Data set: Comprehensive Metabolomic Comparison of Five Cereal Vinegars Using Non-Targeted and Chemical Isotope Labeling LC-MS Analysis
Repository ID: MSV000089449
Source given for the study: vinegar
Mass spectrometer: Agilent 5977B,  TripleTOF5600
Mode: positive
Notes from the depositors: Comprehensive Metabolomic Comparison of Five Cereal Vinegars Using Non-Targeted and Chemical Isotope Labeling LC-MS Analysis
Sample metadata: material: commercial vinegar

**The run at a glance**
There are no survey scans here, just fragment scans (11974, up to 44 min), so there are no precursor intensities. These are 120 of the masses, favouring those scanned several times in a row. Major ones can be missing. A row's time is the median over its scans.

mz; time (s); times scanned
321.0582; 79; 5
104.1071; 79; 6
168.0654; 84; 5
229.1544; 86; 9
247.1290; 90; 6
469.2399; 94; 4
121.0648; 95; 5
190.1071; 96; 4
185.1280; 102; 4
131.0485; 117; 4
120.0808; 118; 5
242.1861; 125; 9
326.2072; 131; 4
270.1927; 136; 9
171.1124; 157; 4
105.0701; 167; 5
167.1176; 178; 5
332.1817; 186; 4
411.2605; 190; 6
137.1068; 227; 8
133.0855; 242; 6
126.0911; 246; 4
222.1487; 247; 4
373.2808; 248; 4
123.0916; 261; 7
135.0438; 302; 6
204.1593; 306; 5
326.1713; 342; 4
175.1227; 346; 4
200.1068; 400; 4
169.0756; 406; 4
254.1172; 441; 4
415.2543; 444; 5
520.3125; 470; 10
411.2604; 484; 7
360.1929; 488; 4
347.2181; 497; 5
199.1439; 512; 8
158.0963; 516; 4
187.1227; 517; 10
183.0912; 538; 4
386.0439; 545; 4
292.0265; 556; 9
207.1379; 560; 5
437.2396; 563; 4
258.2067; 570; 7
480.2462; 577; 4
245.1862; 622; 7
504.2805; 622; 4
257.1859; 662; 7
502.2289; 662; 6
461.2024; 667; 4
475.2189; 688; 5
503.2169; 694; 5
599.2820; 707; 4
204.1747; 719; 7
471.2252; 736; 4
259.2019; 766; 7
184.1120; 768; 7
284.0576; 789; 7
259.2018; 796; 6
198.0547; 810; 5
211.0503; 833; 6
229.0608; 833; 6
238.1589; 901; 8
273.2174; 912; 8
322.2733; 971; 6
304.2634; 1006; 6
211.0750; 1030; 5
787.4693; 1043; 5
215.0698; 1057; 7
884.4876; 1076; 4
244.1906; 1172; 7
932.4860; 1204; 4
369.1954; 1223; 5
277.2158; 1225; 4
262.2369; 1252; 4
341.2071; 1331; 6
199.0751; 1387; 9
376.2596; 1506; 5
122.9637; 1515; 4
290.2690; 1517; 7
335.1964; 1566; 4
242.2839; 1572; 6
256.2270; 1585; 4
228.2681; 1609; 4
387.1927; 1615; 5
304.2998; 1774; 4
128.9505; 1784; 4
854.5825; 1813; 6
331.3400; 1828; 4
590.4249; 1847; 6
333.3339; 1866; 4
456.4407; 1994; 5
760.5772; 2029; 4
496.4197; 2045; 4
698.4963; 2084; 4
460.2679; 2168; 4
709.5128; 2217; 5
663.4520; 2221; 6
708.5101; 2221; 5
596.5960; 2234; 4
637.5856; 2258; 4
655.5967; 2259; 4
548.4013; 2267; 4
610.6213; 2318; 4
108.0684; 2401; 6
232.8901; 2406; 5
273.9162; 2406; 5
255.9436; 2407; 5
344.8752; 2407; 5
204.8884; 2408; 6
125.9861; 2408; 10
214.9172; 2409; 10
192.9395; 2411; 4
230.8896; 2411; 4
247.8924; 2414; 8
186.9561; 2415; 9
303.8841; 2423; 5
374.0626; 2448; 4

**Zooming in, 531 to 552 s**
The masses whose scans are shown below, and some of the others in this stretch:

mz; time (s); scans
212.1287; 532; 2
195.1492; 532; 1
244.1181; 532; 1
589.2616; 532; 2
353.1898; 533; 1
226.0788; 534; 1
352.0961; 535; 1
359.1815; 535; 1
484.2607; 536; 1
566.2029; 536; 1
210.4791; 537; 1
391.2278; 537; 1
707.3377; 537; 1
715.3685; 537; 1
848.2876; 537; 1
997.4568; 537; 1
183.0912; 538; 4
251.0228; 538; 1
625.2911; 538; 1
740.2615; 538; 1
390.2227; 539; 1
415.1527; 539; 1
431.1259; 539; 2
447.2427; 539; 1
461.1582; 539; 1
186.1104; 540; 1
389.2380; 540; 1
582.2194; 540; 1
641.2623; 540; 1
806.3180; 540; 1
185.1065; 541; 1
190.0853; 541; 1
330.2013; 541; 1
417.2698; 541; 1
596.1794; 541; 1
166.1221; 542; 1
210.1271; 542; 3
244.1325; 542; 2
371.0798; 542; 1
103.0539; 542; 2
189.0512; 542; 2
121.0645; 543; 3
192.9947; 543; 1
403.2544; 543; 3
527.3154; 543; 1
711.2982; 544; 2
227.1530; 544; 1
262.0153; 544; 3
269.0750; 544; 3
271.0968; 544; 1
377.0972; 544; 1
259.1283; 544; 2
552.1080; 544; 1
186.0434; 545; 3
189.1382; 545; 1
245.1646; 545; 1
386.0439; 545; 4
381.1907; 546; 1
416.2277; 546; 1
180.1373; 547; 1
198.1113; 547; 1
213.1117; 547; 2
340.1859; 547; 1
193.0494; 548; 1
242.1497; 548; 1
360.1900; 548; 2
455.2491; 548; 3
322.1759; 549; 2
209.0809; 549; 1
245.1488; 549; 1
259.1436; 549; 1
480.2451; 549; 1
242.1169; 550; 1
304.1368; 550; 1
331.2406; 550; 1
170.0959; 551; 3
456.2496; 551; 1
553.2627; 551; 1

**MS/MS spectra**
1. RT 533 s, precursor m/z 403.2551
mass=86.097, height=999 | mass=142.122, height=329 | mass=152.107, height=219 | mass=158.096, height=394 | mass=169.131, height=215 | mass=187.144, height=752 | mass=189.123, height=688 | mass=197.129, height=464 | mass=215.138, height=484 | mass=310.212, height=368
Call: Tentative composition C18H35N4O6+. (p = 0.59).
Peak formulas, by exact mass: 86.097 = C5H12N+; 142.122 = C8H16NO+; 152.107 = C9H14NO+; 158.096 = C11H12N+; 187.144 = C9H19N2O2+; 189.123 = C8H17N2O3+; 197.129 = C10H17N2O2+; 215.138 = C10H19N2O3+ (C8H16N2O3 lost); 310.212 = C16H28N3O3+ (C2H7NO3 lost)

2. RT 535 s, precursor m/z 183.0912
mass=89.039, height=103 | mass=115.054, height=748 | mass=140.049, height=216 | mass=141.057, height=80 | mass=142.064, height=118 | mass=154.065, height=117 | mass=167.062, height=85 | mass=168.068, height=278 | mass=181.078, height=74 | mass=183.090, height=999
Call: Candidate ion formulas, none certain: C12H11N2+, score 0.96. If right, neutral C12H10N2, [M+H]+. Assuming C12H11N2+: peaks explained: 167.062 C11H7N2+, 154.065 C11H8N+, 140.049 C10H6N+, 115.054 C9H7+, 89.039 C7H5+.

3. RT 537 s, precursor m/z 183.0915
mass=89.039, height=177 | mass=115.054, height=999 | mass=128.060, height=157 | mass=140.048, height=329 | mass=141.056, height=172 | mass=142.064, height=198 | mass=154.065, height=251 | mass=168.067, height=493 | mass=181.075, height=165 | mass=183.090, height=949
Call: Fragments with one fitting formula: 89.039 C7H5+.

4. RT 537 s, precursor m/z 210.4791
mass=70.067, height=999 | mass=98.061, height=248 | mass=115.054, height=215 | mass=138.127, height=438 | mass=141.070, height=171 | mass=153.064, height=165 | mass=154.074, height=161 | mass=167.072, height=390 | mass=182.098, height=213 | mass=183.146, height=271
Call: Unknown.

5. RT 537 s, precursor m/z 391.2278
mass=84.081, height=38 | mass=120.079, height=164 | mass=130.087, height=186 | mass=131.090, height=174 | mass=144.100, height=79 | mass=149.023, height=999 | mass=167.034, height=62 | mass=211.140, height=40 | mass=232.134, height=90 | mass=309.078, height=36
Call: Tentative composition C17H32N3O7+. What was isolated is the M+1 isotope of that ion. (p = 0.63)

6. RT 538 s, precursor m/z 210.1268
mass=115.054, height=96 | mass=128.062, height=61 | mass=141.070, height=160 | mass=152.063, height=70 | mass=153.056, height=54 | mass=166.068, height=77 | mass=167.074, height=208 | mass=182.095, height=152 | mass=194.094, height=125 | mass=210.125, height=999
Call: Fragments with one fitting formula: 141.070 C11H9+, 115.054 C9H7+.

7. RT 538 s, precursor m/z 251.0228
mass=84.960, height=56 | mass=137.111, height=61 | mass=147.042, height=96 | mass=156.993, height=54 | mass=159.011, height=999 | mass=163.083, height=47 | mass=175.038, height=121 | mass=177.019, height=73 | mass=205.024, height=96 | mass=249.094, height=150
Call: Candidate ion formulas, none certain: C9H7N4O3S+, score 0.14.

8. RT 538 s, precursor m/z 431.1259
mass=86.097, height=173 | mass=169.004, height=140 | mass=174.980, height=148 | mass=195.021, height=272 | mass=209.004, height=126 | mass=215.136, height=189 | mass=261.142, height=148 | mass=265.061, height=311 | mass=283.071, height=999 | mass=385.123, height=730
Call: Neutral losses: CH2O2 to 385.123. Fragments with one fitting formula: 86.097 C5H12N+. Possible markers: 86.097 (leucine or isoleucine immonium).

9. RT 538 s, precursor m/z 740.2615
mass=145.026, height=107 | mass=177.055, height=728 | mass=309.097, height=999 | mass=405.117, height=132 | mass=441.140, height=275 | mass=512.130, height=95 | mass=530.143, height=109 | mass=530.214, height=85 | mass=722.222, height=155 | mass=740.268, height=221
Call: Likely formula C30H42O20 ([M+NH4]+, ion C30H46NO20+). (p = 0.96).
Ranked candidates for C30H42O20 [M+NH4]+: 0.14 COc1cc(C=CC(=O)OCC2OC(OC3C(OC4OCC(O)C(O)C4O)COC(OC(CO)C(O)C(O)C=O)C3O)C(O)C2O)ccc1O; 0.13 COc1cc(C=CC(=O)OCC2OC(OC3C(O)COC(OC4COC(O)C(O)C4O)C3O)C(OC3OCC(O)C(O)C3O)C2O)ccc1O; 0.07 COc1cc(C=CC(=O)OCC2OC(OC3C(O)COC(OC4COC(OC5COC(O)C(O)C5O)C(O)C4O)C3O)C(O)C2O)ccc1O; 0.03 COc1cc(C=CC(=O)OCC2OC(OC3C(OC4OCC(OC5OCC(O)C(O)C5O)C(O)C4O)COC(O)C3O)C(O)C2O)ccc1O; 0.63 none of these
Peak formulas, by exact mass: 177.055 = C10H9O3+; 309.097 = C15H17O7+; 405.117 = C20H21O9+; 441.140 = C20H25O11+; 722.222 = C30H42O20+•; 740.268 = C30H46NO20+ precursor

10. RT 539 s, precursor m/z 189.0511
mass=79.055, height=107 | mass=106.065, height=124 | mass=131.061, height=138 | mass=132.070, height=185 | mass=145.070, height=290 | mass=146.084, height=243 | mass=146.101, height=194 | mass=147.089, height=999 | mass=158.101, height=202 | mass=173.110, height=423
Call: Not annotated.

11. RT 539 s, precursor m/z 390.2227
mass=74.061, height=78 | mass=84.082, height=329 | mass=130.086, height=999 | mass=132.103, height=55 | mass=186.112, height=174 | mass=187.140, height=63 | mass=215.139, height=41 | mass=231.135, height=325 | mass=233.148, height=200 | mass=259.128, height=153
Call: Likely formula C17H31N3O7 ([M+H]+, ion C17H32N3O7+). (p = 0.77).
Peak formulas, by exact mass: 74.061 = C3H8NO+; 84.082 = C5H10N+; 130.086 = C6H12NO2+; 186.112 = C9H16NO3+; 215.139 = C10H19N2O3+ (C7H13NO4 lost); 231.135 = C10H19N2O4+ (C7H13NO3 lost); 259.128 = C11H19N2O5+ (C6H13NO2 lost)

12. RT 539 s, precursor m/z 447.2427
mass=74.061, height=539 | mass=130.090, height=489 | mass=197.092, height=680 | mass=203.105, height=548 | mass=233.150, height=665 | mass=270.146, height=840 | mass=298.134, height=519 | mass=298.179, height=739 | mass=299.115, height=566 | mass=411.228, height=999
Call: Unknown.

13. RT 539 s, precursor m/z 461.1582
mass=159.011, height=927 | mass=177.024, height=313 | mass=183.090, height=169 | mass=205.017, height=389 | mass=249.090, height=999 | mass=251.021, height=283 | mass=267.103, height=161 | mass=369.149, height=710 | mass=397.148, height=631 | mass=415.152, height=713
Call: Candidate ion formulas, none certain: C19H29N2O9S+, score 0.26.

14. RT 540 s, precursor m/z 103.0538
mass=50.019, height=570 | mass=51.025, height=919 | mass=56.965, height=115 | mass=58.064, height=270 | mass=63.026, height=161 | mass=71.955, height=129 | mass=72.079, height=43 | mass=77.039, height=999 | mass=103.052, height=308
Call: Tentative composition C8H7+. The call may need more than this one scan. Much of the strong signal is not assigned to this ion.

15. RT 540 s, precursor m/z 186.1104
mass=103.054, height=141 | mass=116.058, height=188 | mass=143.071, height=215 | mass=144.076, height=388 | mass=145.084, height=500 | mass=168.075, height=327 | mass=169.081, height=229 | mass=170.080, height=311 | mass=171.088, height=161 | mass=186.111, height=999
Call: The ion is C12H13N2+. What was isolated is the M+1 isotope of that ion.

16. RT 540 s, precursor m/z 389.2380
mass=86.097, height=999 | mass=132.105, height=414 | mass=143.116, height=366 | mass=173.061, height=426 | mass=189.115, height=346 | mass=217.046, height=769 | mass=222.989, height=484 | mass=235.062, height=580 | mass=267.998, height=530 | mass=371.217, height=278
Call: Tentative composition C17H33N4O6+. The call may need more than this one scan.

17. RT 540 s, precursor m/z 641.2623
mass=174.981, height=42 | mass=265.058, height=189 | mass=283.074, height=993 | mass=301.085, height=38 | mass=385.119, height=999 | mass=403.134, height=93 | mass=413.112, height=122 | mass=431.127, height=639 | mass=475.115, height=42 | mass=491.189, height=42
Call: Candidate ion formulas, none certain: C32H41N4O8S+, score 0.11.

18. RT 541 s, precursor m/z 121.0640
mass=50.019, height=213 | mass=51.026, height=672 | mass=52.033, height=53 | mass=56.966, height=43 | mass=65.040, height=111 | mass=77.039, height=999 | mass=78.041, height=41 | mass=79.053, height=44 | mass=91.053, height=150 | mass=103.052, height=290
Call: Neutral losses: CH2O to 91.053. Fragments with one fitting formula: 77.039 C6H5+.

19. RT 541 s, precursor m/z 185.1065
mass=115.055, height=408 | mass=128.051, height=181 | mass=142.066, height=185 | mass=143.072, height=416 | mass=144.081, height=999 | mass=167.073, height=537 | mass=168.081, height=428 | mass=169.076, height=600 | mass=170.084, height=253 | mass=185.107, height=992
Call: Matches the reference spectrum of Harmalan. Formula C12H12N2, ion [M+H]+, structure CC1=NCCc2c1[nH]c1ccccc21.
Peak formulas, by exact mass: 115.055 = C9H7+ (C3H6N2 lost); 128.051 = C9H6N+ (C3H7N lost); 142.066 = C10H8N+ (C2H5N lost); 143.072 = C10H9N+•; 144.081 = C10H10N+ (C2H3N lost); 167.073 = C12H9N+•; 168.081 = C12H10N+ (NH3 lost); 169.076 = C11H9N2+ (CH4 lost); 170.084 = C11H10N2+•; 185.107 = C12H13N2+ precursor

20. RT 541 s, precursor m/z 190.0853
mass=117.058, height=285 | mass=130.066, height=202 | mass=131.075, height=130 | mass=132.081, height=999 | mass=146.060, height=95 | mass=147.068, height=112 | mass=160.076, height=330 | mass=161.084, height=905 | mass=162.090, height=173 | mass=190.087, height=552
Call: The ion is C11H12NO2+. (p = 0.99).
Peak formulas, by exact mass: 117.058 = C8H7N+•; 130.066 = C9H8N+ (C2H4O2 lost); 132.081 = C9H10N+ (C2H2O2 lost); 146.060 = C9H8NO+ (C2H4O lost); 147.068 = C9H9NO+•; 160.076 = C10H10NO+ (CH2O lost); 161.084 = C10H11NO+•; 190.087 = C11H12NO2+ precursor

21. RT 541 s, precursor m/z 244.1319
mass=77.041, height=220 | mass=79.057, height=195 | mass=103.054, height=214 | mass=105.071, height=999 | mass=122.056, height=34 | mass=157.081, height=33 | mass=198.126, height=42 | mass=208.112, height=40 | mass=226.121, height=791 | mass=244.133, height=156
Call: Neutral losses: H2O to 226.121. Fragments with one fitting formula: 105.071 C8H9+, 103.054 C8H7+.

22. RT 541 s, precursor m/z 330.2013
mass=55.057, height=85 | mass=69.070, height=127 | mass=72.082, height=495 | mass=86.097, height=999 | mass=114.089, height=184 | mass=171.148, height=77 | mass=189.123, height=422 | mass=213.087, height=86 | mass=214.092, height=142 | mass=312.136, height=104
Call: Likely formula C15H27N3O5 ([M+H]+, ion C15H28N3O5+). (p = 0.72).
Peak formulas, by exact mass: 69.070 = C5H9+; 86.097 = C5H12N+; 171.148 = C9H19N2O+ (C6H9NO4 lost); 189.123 = C8H17N2O3+ (C7H11NO2 lost); 213.087 = C9H13N2O4+ (C6H15NO lost)

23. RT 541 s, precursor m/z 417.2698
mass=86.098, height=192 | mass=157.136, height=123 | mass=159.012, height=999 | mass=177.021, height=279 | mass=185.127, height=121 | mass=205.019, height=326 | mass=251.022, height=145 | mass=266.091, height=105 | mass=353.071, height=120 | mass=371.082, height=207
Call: Tentative composition C19H37N4O6+. This ion alone may not settle the call. Much of the strong signal is not assigned to this ion.

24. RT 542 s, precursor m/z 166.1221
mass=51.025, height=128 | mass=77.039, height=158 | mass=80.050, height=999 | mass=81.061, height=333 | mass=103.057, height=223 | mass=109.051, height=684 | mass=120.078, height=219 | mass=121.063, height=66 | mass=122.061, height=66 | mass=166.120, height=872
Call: Fragments with one fitting formula: 122.061 C7H8NO+, 80.050 C5H6N+, 77.039 C6H5+.

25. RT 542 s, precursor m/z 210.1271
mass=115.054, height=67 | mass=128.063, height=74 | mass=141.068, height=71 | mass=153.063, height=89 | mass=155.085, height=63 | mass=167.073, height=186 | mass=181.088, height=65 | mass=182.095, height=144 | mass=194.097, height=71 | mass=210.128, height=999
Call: Likely formula C15H15N ([M+H]+, ion C15H16N+). (p = 0.85).
Peak formulas, by exact mass: 115.054 = C9H7+ (C6H9N lost); 128.063 = C10H8+•; 155.085 = C12H11+ (C3H5N lost); 167.073 = C12H9N+•; 181.088 = C13H11N+•; 194.097 = C14H12N+ (CH4 lost); 210.128 = C15H16N+ precursor

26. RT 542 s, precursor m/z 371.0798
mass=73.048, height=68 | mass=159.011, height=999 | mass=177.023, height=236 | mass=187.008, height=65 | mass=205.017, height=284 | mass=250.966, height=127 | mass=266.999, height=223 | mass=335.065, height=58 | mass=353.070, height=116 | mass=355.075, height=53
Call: Reads as iron adduct ion (FeC18H21NO4+). (p = 0.54)

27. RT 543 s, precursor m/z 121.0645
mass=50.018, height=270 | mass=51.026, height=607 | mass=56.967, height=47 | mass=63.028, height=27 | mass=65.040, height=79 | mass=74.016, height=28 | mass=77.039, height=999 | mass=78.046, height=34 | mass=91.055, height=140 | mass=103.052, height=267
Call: Neutral losses: CH2O to 91.055. Fragments with one fitting formula: 91.055 C7H7+, 77.039 C6H5+, 65.040 C5H5+.

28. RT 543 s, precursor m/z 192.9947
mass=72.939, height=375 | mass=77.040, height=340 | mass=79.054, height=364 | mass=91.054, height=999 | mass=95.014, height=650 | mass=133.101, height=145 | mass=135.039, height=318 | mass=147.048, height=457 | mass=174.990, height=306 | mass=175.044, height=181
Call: Fragments with one fitting formula: 95.014 C5H3O2+.

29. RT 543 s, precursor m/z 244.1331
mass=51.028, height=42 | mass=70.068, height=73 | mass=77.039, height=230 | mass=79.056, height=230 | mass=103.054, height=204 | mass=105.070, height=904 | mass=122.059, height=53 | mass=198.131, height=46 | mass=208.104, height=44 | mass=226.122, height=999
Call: Likely formula C15H17NO2 ([M+H]+, ion C15H18NO2+). (p = 0.98).
Peak formulas, by exact mass: 77.039 = C6H5+ (C9H13NO2 lost); 103.054 = C8H7+ (C7H11NO2 lost); 105.070 = C8H9+ (C7H9NO2 lost); 226.122 = C15H16NO+ (H2O lost)

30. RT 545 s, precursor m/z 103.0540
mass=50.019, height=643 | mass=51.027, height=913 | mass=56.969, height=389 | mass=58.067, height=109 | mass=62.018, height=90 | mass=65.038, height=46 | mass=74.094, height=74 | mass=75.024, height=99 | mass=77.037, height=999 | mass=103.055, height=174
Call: Tentative composition C8H7+. The call may need more than this one scan. Much of the strong signal is not assigned to this ion.

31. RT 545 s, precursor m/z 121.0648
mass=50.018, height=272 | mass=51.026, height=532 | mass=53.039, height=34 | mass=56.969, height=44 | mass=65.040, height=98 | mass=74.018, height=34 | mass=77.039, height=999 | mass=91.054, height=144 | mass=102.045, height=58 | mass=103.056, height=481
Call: Neutral losses: H2O to 103.056, CH2O to 91.054. Fragments with one fitting formula: 91.054 C7H7+, 77.039 C6H5+.

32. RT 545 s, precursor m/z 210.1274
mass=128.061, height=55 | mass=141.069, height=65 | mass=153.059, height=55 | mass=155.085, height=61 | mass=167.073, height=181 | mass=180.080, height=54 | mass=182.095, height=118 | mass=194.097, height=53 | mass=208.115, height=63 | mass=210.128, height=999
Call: Likely formula C15H15N ([M+H]+, ion C15H16N+). (p = 0.85).
Peak formulas, by exact mass: 128.061 = C10H8+•; 155.085 = C12H11+ (C3H5N lost); 167.073 = C12H9N+•; 180.080 = C13H10N+ (C2H6 lost); 194.097 = C14H12N+ (CH4 lost); 210.128 = C15H16N+ precursor

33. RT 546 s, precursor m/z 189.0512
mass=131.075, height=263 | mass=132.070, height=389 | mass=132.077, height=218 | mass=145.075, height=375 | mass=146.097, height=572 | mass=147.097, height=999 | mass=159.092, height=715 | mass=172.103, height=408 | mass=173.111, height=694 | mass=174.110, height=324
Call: No annotation.

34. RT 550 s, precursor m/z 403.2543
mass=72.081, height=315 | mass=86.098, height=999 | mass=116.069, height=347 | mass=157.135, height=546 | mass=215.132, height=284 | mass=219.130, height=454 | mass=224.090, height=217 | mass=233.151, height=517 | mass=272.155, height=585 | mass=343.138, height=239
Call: Fragments with one fitting formula: 86.098 C5H12N+, 72.081 C4H10N+. Possible markers: 86.098 (leucine or isoleucine immonium).

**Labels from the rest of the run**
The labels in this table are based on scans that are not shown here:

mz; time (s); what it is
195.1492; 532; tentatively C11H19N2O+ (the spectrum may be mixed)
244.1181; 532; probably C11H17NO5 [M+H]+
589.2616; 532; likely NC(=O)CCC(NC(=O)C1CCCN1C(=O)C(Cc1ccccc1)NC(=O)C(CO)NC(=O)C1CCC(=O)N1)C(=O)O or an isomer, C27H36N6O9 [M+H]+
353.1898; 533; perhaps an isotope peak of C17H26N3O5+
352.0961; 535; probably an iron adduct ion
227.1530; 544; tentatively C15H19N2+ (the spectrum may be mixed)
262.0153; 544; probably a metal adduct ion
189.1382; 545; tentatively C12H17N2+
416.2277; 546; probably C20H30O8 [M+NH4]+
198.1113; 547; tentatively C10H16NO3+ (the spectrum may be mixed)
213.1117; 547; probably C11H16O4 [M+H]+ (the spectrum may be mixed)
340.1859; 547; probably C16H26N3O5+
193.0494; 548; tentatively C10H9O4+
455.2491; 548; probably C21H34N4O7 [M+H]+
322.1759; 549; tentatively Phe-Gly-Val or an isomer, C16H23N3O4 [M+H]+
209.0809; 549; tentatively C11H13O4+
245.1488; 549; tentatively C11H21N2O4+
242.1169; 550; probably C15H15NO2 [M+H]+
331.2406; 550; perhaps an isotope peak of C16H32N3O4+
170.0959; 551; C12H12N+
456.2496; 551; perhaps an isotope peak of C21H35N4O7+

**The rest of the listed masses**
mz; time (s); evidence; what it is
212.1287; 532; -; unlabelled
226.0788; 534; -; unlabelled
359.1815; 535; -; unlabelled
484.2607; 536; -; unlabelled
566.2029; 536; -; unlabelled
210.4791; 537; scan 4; unlabelled
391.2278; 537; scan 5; perhaps an isotope peak of C17H32N3O7+
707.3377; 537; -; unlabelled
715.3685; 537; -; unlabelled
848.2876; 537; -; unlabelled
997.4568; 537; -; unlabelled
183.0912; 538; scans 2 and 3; unlabelled
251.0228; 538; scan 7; unlabelled
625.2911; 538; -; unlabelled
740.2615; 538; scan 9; probably C30H42O20 [M+NH4]+
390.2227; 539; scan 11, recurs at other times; probably C17H31N3O7 [M+H]+ (perhaps background, or a peak's tail)
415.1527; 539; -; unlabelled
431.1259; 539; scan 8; unlabelled
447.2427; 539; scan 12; unlabelled
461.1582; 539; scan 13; unlabelled
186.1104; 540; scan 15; perhaps an isotope peak of C12H13N2+
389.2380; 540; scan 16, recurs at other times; tentatively C17H33N4O6+ (perhaps background, or a peak's tail)
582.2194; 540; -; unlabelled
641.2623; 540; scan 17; unlabelled
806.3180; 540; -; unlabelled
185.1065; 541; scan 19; putatively Harmalan, C12H12N2 [M+H]+
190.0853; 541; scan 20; C11H12NO2+
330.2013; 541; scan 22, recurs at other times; probably C15H27N3O5 [M+H]+ (perhaps background, or a peak's tail)
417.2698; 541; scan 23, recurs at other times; tentatively C19H37N4O6+ (the spectrum may be mixed) (perhaps background, or a peak's tail)
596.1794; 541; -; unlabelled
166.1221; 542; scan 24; unlabelled
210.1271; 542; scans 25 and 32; probably C15H15N [M+H]+
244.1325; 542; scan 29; probably C15H17NO2 [M+H]+
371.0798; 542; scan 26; probably an iron adduct ion
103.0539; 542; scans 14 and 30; tentatively C8H7+ (the spectrum may be mixed)
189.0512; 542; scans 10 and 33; unlabelled
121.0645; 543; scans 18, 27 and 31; unlabelled
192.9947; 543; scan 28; unlabelled
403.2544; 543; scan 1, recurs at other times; tentatively C18H35N4O6+ (perhaps background, or a peak's tail)
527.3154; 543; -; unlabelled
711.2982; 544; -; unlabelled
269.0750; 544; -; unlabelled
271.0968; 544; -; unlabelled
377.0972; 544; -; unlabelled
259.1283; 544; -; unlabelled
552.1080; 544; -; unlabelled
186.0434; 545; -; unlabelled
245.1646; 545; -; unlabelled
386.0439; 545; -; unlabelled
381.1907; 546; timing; probably [M+H-H2O]+ of the molecule that gives 416.2277 (C20H30O8)
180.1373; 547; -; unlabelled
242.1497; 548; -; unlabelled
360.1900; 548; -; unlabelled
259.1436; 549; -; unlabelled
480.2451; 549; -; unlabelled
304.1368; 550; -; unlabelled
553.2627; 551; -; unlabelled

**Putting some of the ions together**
- At 546 s, 2 masses probably come from one molecule, C20H30O8: 416.2277 [M+NH4]+ and 381.1907 [M+H-H2O]+.